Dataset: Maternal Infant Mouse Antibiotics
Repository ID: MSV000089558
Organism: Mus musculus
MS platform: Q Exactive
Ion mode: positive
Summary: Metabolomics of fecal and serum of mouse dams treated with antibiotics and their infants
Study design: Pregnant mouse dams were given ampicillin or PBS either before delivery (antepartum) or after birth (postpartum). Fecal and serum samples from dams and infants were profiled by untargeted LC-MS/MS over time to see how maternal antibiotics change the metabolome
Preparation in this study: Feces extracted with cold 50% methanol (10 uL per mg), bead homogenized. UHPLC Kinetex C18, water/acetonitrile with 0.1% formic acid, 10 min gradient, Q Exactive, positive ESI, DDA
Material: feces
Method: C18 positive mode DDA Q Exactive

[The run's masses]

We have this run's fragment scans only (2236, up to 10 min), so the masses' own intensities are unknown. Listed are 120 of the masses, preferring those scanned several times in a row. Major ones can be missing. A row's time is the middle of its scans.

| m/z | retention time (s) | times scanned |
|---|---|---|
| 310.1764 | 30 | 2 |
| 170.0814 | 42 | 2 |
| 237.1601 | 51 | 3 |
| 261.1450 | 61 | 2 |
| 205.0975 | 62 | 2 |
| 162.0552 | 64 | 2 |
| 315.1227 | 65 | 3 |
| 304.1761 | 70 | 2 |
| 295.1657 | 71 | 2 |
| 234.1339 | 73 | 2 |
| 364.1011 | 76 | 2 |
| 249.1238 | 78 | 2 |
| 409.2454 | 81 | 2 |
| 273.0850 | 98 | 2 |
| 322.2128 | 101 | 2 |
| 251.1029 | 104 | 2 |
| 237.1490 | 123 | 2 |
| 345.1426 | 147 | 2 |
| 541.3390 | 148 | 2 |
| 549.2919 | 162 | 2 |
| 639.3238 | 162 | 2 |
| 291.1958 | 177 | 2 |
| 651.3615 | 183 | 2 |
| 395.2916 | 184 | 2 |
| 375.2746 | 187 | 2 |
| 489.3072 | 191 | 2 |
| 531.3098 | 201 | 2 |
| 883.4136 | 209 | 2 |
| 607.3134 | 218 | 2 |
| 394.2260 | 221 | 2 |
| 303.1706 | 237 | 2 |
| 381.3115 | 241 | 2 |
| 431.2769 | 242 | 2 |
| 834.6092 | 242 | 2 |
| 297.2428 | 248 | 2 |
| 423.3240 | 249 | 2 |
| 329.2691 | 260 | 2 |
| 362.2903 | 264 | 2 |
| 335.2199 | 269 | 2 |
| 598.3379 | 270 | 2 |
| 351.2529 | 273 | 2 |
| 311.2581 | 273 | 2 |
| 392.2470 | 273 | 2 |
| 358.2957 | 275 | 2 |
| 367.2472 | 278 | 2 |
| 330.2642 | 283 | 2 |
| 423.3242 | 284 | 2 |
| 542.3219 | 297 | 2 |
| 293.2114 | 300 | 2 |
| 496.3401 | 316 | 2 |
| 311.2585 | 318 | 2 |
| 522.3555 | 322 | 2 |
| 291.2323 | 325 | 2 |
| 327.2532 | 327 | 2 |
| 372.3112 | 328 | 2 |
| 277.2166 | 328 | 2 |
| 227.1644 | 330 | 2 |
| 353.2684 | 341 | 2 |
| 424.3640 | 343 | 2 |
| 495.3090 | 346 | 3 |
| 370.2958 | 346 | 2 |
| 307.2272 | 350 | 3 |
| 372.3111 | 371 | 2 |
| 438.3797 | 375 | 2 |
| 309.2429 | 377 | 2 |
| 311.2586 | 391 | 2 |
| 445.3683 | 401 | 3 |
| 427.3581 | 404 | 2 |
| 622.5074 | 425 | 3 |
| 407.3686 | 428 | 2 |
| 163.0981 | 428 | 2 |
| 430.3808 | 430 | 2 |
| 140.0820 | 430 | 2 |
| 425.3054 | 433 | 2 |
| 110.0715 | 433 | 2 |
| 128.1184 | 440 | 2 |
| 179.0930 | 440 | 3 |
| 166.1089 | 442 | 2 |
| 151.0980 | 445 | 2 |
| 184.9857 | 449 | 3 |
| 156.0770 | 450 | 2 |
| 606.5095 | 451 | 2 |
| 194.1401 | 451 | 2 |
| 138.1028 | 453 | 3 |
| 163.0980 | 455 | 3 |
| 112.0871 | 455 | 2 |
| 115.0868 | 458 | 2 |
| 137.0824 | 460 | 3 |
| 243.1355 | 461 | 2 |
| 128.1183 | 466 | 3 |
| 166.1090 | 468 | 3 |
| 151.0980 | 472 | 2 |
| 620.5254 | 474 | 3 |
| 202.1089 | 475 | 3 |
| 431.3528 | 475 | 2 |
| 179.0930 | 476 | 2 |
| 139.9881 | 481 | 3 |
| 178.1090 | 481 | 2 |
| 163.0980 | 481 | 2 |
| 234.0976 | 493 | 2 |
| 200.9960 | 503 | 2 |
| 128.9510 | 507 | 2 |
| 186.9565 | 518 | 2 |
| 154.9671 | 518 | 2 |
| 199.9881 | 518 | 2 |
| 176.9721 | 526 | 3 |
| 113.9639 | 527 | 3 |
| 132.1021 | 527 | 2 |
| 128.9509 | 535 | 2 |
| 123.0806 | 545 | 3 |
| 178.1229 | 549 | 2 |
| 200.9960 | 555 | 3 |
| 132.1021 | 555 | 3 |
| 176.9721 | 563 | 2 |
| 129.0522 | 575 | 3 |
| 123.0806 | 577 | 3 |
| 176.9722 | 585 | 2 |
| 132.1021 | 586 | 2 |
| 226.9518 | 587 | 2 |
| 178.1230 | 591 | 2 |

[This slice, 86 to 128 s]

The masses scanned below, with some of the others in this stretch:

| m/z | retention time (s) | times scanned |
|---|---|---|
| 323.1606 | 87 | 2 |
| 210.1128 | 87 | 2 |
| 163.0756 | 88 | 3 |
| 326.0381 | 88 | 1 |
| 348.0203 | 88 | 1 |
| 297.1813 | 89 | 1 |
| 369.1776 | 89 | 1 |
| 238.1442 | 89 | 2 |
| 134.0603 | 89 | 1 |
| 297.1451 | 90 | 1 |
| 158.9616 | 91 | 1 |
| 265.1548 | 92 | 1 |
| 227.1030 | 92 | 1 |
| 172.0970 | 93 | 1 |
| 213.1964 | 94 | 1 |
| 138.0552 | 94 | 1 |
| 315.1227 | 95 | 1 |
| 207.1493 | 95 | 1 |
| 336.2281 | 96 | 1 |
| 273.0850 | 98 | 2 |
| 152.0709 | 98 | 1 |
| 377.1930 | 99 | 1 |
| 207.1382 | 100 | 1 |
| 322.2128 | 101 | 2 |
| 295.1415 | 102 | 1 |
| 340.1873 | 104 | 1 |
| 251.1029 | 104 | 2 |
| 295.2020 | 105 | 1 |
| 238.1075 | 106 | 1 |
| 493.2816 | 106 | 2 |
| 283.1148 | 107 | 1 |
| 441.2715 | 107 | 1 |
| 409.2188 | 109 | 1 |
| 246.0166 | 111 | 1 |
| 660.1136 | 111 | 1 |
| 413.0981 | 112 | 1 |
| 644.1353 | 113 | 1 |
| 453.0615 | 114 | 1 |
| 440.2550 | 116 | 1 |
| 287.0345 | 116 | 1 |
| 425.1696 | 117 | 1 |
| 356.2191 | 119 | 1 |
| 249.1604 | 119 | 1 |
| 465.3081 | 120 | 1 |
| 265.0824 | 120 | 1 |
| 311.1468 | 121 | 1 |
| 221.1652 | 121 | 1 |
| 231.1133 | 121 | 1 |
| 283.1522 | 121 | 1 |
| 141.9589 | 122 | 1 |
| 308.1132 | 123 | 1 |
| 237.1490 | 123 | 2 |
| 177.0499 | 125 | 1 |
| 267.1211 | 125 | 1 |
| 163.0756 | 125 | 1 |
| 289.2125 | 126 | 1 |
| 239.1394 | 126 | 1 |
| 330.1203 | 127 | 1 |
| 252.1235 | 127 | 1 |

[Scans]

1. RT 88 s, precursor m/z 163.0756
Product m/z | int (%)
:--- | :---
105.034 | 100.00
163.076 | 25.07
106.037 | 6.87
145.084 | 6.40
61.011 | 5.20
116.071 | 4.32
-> Ion formula C10H11O2+; adduct and structure open. May be an in-source fragment. (p = 1.00).
Annotated peaks: 105.034 C7H5O+ loss of C3H6O; 163.076 C10H11O2+ precursor

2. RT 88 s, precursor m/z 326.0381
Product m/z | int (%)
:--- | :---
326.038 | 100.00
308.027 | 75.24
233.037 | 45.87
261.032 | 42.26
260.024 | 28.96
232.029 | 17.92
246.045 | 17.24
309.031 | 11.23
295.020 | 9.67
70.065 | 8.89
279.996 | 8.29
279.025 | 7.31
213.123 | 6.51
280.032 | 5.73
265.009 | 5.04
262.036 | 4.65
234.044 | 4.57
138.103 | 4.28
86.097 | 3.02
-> Likely Urothion, CSc1c(C(O)CO)sc2nc3nc(N)[nH]c(=O)c3nc12 (C11H11N5O3S2, [M+H]+). (p = 0.77). Class: Pteridines and derivatives.
Annotated peaks: 70.065 C4H8N+; 232.029 C9H6N5OS+ loss of C2H6O2S; 233.037 C9H7N5OS+•; 246.045 C10H8N5OS+ loss of CH4O2S; 260.024 C10H6N5O2S+; 261.032 C10H7N5O2S+•; 279.996 C9H6N5O2S2+ loss of C2H6O; 280.032 C10H10N5OS2+ loss of CH2O2; 295.020 C10H9N5O2S2+•; 308.027 C11H10N5O2S2+ loss of H2O; 326.038 C11H12N5O3S2+ precursor
Candidates for C11H11N5O3S2 [M+H]+, with the chance of each: Urothion, CSc1c(C(O)CO)sc2nc3nc(N)[nH]c(=O)c3nc12 (77%); not listed (23%)

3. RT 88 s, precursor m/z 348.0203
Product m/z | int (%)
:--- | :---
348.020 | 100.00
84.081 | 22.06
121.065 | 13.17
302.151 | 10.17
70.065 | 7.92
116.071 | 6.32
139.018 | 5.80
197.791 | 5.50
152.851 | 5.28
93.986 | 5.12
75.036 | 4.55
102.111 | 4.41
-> Comes out with scan 2, and together they fit one molecule, C11H11N5O3S2, as [M+H]+ there and [M+Na]+ here. So this ion is probably C11H11N5NaO3S2+.

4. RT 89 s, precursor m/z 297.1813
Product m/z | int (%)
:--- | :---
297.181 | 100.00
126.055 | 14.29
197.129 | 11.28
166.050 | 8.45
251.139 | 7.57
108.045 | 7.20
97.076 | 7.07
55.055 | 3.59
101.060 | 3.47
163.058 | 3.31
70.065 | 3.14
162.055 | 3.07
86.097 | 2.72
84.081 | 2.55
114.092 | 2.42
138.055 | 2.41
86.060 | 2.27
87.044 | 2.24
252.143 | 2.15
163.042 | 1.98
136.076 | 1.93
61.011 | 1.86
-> Best ion formula, uncertain: C15H25N2O4+. This spectrum alone may not be enough to confirm it. (p = 0.67).
Annotated peaks: 55.055 C4H7+; 70.065 C4H8N+; 84.081 C5H10N+; 86.060 C4H8NO+; 86.097 C5H12N+; 87.044 C4H7O2+; 97.076 C5H9N2+; 101.060 C5H9O2+ loss of C10H16N2O2; 108.045 C6H6NO+ loss of C9H19NO3; 114.092 C6H12NO+ loss of C9H13NO3; 126.055 C6H8NO2+ loss of C9H17NO2; 136.076 C8H10NO+ loss of C7H15NO3; 138.055 C7H8NO2+ loss of C8H17NO2; 162.055 C9H8NO2+; 166.050 C8H8NO3+ loss of C7H17NO; 197.129 C10H17N2O2+ loss of C5H8O2; 251.139 C13H19N2O3+ loss of C2H6O; 297.181 C15H25N2O4+ precursor

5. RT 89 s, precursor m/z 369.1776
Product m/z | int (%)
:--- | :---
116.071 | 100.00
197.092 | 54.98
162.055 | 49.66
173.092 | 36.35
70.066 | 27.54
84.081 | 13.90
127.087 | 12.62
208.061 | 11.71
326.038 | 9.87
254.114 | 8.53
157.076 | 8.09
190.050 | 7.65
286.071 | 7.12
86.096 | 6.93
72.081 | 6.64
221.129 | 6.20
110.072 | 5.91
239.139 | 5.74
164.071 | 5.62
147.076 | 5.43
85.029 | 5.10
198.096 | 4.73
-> Best ion formula, uncertain: C16H25N4O6+. (p = 0.62).
Annotated peaks: 70.066 C4H8N+; 72.081 C4H10N+; 84.081 C5H10N+; 85.029 C4H5O2+; 86.096 C5H12N+; 110.072 C5H8N3+; 116.071 C5H10NO2+; 127.087 C6H11N2O+; 147.076 C5H11N2O3+; 157.076 C10H9N2+; 162.055 C9H8NO2+; 164.071 C9H10NO2+; 173.092 C7H13N2O3+ loss of C9H12N2O3; 190.050 C10H8NO3+ loss of C6H17N3O3; 197.092 C9H13N2O3+ loss of C7H12N2O3; 208.061 C10H10NO4+ loss of C6H15N3O2; 221.129 C12H17N2O2+ loss of C4H8N2O4; 239.139 C12H19N2O3+ loss of C4H6N2O3; 254.114 C11H16N3O4+ loss of C5H9NO2

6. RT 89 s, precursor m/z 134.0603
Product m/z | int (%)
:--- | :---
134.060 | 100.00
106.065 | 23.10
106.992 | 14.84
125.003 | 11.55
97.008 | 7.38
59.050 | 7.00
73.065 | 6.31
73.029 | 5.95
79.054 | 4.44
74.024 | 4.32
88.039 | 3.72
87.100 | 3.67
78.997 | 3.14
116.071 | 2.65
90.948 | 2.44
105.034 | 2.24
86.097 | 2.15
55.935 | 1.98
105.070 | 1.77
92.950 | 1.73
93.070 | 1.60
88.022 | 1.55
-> Ion formula C8H8NO+; adduct and structure open.

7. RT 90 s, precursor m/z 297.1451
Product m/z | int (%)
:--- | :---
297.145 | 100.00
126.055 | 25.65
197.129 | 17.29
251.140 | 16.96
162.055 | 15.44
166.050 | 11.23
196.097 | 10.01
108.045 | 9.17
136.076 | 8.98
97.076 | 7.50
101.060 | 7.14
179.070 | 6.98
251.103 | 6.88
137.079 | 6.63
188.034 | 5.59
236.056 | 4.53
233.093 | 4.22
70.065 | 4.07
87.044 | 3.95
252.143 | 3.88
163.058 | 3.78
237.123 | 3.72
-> Ion C14H21N2O5+, likely [M+H]+ of C14H20N2O5; structure open. A better scan would help confirm this. (p = 0.77).
Annotated peaks: 70.065 C4H8N+; 87.044 C4H7O2+; 97.076 C5H9N2+; 101.060 C5H9O2+ loss of C9H12N2O3; 108.045 C6H6NO+ loss of C8H15NO4; 126.055 C6H8NO2+ loss of C8H13NO3; 136.076 C8H10NO+ loss of C6H11NO4; 162.055 C9H8NO2+ loss of C5H13NO3; 166.050 C8H8NO3+ loss of C6H13NO2; 179.070 C10H11O3+ loss of C4H10N2O2; 196.097 C10H14NO3+ loss of C4H7NO2; 197.129 C10H17N2O2+ loss of C4H4O3; 233.093 C12H13N2O3+; 237.123 C12H17N2O3+ loss of C2H4O2; 251.103 C12H15N2O4+ loss of C2H6O; 251.140 C13H19N2O3+ loss of CH2O2; 297.145 C14H21N2O5+ precursor

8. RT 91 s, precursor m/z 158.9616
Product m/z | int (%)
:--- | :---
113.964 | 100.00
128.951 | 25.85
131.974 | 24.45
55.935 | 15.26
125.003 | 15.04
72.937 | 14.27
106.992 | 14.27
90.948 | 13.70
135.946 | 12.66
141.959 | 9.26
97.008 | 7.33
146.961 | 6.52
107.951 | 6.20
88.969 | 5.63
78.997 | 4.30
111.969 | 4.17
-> Reads as salt cluster ion. (p = 0.80)

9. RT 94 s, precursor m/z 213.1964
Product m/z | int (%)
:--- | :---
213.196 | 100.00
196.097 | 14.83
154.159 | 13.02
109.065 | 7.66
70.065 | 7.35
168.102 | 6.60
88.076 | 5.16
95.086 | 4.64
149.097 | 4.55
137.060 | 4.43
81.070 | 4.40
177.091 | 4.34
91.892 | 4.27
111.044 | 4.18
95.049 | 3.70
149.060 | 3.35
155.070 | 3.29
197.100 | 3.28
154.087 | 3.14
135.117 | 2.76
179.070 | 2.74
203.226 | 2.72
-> By mass alone: 154.159 C10H20N+, 95.086 C7H11+, 88.076 C4H10NO+, 81.070 C6H9+, 70.065 C4H8N+.

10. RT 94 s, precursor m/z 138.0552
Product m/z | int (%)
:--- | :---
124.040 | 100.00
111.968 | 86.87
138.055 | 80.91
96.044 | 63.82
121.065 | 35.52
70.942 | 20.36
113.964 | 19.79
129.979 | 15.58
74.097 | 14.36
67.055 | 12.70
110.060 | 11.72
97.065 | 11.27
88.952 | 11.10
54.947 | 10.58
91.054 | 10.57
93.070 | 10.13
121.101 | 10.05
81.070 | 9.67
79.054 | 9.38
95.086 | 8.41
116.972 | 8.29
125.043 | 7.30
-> Ion formula C7H8NO2+; adduct and structure open.

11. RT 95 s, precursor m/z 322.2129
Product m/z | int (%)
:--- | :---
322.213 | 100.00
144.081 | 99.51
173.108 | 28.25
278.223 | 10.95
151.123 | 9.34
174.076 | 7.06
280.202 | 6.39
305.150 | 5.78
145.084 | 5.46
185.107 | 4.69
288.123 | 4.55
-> Best ion formula, uncertain: C17H28N3O3+. (p = 0.66).
Annotated peaks: 144.081 C10H10N+ loss of C7H18N2O3; 151.123 C9H15N2+ loss of C8H13NO3; 173.108 C11H13N2+ loss of C6H15NO3; 278.223 C16H28N3O+ loss of CO2; 280.202 C15H26N3O2+ loss of C2H2O; 322.213 C17H28N3O3+ precursor

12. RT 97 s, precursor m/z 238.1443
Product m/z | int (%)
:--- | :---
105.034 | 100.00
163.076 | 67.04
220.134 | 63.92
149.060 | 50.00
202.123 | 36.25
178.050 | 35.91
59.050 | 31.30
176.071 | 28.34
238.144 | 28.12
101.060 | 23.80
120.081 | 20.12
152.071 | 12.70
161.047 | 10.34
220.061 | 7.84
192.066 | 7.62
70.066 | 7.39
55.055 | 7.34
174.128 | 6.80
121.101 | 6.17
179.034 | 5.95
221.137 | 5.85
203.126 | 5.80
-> Ion C13H20NO3+, likely [M+H]+ of C13H19NO3; structure open. (p = 0.92).
Annotated peaks: 55.055 C4H7+ loss of C9H13NO3; 59.050 C3H7O+ loss of C10H13NO2; 70.066 C4H8N+ loss of C9H12O3; 101.060 C5H9O2+ loss of C8H11NO; 105.034 C7H5O+ loss of C6H15NO2; 120.081 C8H10N+ loss of C5H10O3; 149.060 C9H9O2+ loss of C4H11NO; 152.071 C8H10NO2+ loss of C5H10O; 163.076 C10H11O2+ loss of C3H9NO; 174.128 C12H16N+ loss of CH2O2 + H2O; 176.071 C10H10NO2+; 202.123 C13H16NO+ loss of 2 H2O; 220.134 C13H18NO2+ loss of H2O; 238.144 C13H20NO3+ precursor
Candidates for C13H19NO3 [M+H]+, with the chance of each: 5-[(2-hydroxy-2-phenylethyl)amino]pentanoic acid, O=C(O)CCCCNCC(O)c1ccccc1 (28%); not listed (72%)

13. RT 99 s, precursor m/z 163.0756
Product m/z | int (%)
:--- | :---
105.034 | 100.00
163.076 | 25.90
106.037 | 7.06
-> Ion formula C10H11O2+; adduct and structure open. (p = 1.00).
Annotated peaks: 105.034 C7H5O+ loss of C3H6O; 163.076 C10H11O2+ precursor
Candidates for C10H10O2 [M+H]+, with the chance of each: Benzoylacetone, CC(=O)CC(=O)c1ccccc1 (29%); Allyl benzoate, C=CCOC(=O)c1ccccc1 (10%); not listed (61%)

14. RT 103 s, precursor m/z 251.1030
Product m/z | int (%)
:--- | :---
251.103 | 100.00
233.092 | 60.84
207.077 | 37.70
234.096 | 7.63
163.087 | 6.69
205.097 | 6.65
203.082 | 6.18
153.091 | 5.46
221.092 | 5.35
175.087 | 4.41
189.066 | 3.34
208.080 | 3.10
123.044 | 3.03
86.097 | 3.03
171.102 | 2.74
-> Ion formula C12H15N2O4+; adduct and structure open. (p = 0.96).
Annotated peaks: 123.044 C7H7O2+ loss of C5H8N2O2; 153.091 C9H13O2+ loss of C3H2N2O2; 163.087 C9H11N2O+ loss of C3H4O3; 175.087 C10H11N2O+ loss of C2H4O3; 189.066 C10H9N2O2+ loss of C2H6O2; 203.082 C11H11N2O2+ loss of CH4O2; 205.097 C11H13N2O2+ loss of CH2O2; 207.077 C10H11N2O3+ loss of C2H4O; 221.092 C11H13N2O3+ loss of CH2O; 233.092 C12H13N2O3+ loss of H2O; 251.103 C12H15N2O4+ precursor

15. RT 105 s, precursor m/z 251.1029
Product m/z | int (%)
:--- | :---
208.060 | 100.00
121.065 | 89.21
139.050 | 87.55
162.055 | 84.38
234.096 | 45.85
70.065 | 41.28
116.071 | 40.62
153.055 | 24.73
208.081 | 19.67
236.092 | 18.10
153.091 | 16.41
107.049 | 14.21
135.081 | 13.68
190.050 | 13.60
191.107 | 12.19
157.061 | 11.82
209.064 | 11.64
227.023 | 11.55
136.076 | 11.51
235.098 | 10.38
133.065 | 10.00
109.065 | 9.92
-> Ion C12H15N2O4+, likely [M+H]+ of C12H14N2O4; structure open. (p = 0.79).
Annotated peaks: 70.065 C4H8N+ loss of C8H7NO4; 107.049 C7H7O+ loss of C5H8N2O3; 109.065 C7H9O+ loss of C5H6N2O3; 116.071 C5H10NO2+ loss of C7H5NO2; 121.065 C8H9O+ loss of C4H6N2O3; 133.065 C9H9O+ loss of C3H6N2O3; 135.081 C9H11O+ loss of C3H4N2O3; 136.076 C8H10NO+ loss of C4H5NO3; 139.050 C6H7N2O2+ loss of C6H8O2; 153.055 C8H9O3+ loss of C4H6N2O; 153.091 C9H13O2+ loss of C3H2N2O2; 157.061 C6H9N2O3+ loss of C6H6O; 162.055 C9H8NO2+ loss of C3H7NO2; 190.050 C10H8NO3+ loss of C2H7NO; 208.060 C10H10NO4+ loss of C2H5N

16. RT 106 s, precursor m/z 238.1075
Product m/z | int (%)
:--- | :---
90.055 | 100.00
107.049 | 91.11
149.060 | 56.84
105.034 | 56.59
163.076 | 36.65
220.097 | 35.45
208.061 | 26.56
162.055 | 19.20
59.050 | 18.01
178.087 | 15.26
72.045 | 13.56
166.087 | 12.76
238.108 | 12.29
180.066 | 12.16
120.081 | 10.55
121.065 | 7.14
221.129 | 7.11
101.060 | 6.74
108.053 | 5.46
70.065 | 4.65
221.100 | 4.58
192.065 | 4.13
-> Ion formula C12H16NO4+; adduct and structure open. (p = 1.00).
Annotated peaks: 59.050 C3H7O+ loss of C9H9NO3; 70.065 C4H8N+ loss of C8H8O4; 72.045 C3H6NO+ loss of C9H10O3; 90.055 C3H8NO2+ loss of C9H8O2; 101.060 C5H9O2+ loss of C7H7NO2; 105.034 C7H5O+ loss of C5H11NO3; 107.049 C7H7O+ loss of C5H9NO3; 120.081 C8H10N+ loss of C4H6O4; 121.065 C8H9O+ loss of C4H7NO3; 149.060 C9H9O2+ loss of C3H7NO2; 162.055 C9H8NO2+ loss of C3H8O2; 163.076 C10H11O2+ loss of C2H5NO2; 166.087 C9H12NO2+ loss of C3H4O2; 178.087 C10H12NO2+ loss of C2H4O2; 180.066 C9H10NO3+ loss of C3H6O; 192.065 C10H10NO3+ loss of C2H6O; 208.061 C10H10NO4+ loss of C2H6; 220.097 C12H14NO3+ loss of H2O; 238.108 C12H16NO4+ precursor

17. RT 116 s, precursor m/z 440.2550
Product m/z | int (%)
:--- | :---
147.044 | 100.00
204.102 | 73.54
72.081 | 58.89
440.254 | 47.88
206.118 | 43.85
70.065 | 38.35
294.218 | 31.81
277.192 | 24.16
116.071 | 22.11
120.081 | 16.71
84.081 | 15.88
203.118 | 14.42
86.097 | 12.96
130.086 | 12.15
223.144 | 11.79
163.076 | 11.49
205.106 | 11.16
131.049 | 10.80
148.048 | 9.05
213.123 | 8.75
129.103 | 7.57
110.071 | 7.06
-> Best ion formula, uncertain: C25H34N3O4+. (p = 0.59).
Annotated peaks: 70.065 C4H8N+; 72.081 C4H10N+; 84.081 C5H10N+; 86.097 C5H12N+; 110.071 C5H8N3+; 116.071 C5H10NO2+; 120.081 C8H10N+; 129.103 C6H13N2O+; 130.086 C6H12NO2+; 131.049 C9H7O+; 147.044 C9H7O2+; 163.076 C10H11O2+; 203.118 C12H15N2O+; 204.102 C12H14NO2+; 206.118 C12H16NO2+; 213.123 C10H17N2O3+; 223.144 C12H19N2O2+; 277.192 C16H25N2O2+ loss of C9H9NO2; 294.218 C16H28N3O2+ loss of C9H6O2; 440.254 C25H34N3O4+ precursor
Candidates for C25H33N3O4 [M+H]+, with the chance of each: O=C(C=Cc1ccc(O)cc1)NCCCCNCCCNC(=O)CCc1ccc(O)cc1 (in silico) (9%); NCCCCN(CCCNC(=O)CCc1ccc(O)cc1)C(=O)C=Cc1ccc(O)cc1 (in silico) (3%); not listed (88%)

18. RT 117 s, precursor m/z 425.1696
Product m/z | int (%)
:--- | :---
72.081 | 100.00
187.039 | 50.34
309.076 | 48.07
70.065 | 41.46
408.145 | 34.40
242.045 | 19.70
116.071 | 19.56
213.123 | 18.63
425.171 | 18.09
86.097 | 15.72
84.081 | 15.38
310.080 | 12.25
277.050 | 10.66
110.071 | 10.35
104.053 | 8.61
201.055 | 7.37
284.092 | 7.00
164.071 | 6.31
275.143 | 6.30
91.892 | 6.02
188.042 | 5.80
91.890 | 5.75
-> Formula candidates: C15H29N4O8S+ 0.35. By mass alone: 116.071 C5H10NO2+, 110.071 C5H8N3+, 86.097 C5H12N+, 84.081 C5H10N+, 72.081 C4H10N+, 70.065 C4H8N+.

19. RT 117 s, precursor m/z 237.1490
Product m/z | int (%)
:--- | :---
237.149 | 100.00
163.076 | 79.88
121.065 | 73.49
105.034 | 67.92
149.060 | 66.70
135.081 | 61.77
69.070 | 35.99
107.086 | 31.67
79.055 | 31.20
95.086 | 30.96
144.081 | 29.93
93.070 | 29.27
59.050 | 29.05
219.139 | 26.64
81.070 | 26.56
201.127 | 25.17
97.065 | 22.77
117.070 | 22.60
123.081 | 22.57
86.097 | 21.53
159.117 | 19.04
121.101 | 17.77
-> Formula only (level 4): ion C14H21O3+; adduct uncertain.
Annotated peaks: 59.050 C3H7O+ loss of C11H14O2; 69.070 C5H9+ loss of C9H12O3; 79.055 C6H7+ loss of C8H14O3; 81.070 C6H9+ loss of C8H12O3; 93.070 C7H9+ loss of C7H12O3; 95.086 C7H11+ loss of C7H10O3; 97.065 C6H9O+ loss of C8H12O2; 105.034 C7H5O+ loss of C7H16O2; 107.086 C8H11+ loss of C6H10O3; 117.070 C9H9+ loss of C5H12O3; 121.065 C8H9O+ loss of C6H12O2; 123.081 C8H11O+ loss of C6H10O2; 135.081 C9H11O+ loss of C5H10O2; 149.060 C9H9O2+ loss of C5H12O; 159.117 C12H15+ loss of C2H6O3; 163.076 C10H11O2+ loss of C4H10O; 201.127 C14H17O+ loss of 2 H2O; 219.139 C14H19O2+ loss of H2O; 237.149 C14H21O3+ precursor

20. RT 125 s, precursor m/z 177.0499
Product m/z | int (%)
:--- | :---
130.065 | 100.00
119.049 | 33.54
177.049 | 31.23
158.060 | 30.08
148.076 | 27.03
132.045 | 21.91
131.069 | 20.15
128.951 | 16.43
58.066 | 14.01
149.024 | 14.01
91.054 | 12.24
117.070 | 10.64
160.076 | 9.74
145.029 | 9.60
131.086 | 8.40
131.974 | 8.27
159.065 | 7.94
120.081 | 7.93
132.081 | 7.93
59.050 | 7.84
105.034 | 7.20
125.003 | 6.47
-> By mass alone: 130.065 C9H8N+, 117.070 C9H9+, 91.054 C7H7+.

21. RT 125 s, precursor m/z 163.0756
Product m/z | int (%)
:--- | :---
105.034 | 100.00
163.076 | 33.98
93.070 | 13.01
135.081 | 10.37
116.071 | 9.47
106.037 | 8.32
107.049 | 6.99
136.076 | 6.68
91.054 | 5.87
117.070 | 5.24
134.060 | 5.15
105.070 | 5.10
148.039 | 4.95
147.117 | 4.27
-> Ion formula C10H11O2+; adduct and structure open. (p = 1.00).
Annotated peaks: 91.054 C7H7+ loss of C3H4O2; 93.070 C7H9+ loss of C3H2O2; 105.034 C7H5O+ loss of C3H6O; 105.070 C8H9+ loss of C2H2O2; 107.049 C7H7O+ loss of C3H4O; 117.070 C9H9+ loss of CH2O2; 135.081 C9H11O+ loss of CO; 163.076 C10H11O2+ precursor
Candidates for C10H10O2 [M+H]+, with the chance of each: Allyl benzoate, C=CCOC(=O)c1ccccc1 (15%); not listed (85%)

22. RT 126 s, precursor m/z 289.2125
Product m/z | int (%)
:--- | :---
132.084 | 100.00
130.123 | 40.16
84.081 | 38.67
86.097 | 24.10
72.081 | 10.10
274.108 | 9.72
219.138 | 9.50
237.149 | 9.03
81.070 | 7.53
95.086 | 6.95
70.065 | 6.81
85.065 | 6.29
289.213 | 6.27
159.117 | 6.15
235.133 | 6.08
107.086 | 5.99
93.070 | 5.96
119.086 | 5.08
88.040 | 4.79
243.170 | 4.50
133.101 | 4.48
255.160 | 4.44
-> Ion formula C14H29N2O4+; adduct and structure open. Another ion of the same compound would help confirm this. (p = 0.93).
Annotated peaks: 70.065 C4H8N+; 72.081 C4H10N+; 81.070 C6H9+; 84.081 C5H10N+; 85.065 C5H9O+; 86.097 C5H12N+; 88.040 C3H6NO2+; 93.070 C7H9+; 95.086 C7H11+ loss of C7H18N2O4; 107.086 C8H11+; 119.086 C9H11+; 130.123 C7H16NO+ loss of C7H13NO3; 159.117 C12H15+; 243.170 C12H23N2O3+ loss of C2H6O; 289.213 C14H29N2O4+ precursor

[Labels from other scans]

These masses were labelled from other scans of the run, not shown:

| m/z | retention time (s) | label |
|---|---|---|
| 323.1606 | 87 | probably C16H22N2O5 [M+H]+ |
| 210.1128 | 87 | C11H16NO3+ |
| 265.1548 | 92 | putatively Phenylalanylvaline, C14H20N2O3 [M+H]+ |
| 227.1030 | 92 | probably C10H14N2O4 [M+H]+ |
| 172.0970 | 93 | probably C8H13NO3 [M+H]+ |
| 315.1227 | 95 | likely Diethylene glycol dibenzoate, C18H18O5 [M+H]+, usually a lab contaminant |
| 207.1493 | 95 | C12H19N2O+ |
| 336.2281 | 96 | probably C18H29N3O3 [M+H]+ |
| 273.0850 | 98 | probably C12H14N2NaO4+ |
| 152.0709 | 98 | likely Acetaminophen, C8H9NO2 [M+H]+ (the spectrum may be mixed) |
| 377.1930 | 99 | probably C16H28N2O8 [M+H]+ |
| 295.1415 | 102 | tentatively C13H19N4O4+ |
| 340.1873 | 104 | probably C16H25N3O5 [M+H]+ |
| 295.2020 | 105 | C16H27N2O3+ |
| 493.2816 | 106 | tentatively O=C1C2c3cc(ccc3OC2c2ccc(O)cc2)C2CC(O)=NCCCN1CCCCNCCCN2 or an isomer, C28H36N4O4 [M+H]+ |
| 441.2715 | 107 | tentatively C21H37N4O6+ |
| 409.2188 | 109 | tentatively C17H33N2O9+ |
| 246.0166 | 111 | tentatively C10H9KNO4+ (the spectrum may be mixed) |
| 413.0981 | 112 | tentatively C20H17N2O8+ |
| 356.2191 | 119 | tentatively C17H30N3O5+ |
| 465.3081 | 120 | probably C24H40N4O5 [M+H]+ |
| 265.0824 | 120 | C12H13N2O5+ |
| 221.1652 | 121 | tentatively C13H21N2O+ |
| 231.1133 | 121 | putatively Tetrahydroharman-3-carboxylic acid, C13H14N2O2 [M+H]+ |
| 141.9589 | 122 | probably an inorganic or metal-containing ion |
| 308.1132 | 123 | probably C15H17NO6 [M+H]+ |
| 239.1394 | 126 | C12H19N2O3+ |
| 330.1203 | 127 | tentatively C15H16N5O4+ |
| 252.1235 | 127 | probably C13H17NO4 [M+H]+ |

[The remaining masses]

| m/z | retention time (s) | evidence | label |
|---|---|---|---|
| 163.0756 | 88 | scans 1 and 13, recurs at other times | C10H11O2+ (perhaps background, or a peak's tail) |
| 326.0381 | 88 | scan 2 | likely Urothion, C11H11N5O3S2 [M+H]+ |
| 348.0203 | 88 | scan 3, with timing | probably [M+Na]+ of the molecule that gives 326.0381 (likely Urothion) |
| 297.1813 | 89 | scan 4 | tentatively C15H25N2O4+ |
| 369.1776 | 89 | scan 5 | tentatively C16H25N4O6+ |
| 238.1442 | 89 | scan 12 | probably C13H19NO3 [M+H]+ |
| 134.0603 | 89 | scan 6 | probably C8H8NO+ |
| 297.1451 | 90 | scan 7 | probably C14H20N2O5 [M+H]+ |
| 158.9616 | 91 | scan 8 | probably a salt cluster ion |
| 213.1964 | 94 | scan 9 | unlabelled |
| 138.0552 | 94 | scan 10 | probably C7H8NO2+ |
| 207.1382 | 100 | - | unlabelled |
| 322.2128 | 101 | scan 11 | tentatively C17H28N3O3+ |
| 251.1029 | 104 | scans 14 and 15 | probably C12H14N2O4 [M+H]+ |
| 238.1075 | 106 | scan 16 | C12H16NO4+ |
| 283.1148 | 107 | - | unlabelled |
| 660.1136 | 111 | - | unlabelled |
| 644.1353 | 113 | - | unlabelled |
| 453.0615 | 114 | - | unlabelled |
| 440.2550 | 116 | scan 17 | tentatively C25H34N3O4+ |
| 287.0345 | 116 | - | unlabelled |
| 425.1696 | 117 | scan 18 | unlabelled |
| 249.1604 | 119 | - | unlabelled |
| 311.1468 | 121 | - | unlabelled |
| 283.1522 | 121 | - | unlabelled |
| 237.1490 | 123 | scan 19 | C14H21O3+ |
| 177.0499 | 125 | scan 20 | unlabelled |
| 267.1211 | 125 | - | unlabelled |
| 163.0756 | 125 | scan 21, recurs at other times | C10H11O2+ (perhaps background, or a peak's tail) |
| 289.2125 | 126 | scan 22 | probably C14H29N2O4+ |

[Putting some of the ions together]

- At 88 s, 2 masses probably come from one molecule, likely Urothion (C11H11N5O3S2): 326.0381 [M+H]+ and 348.0203 [M+Na]+.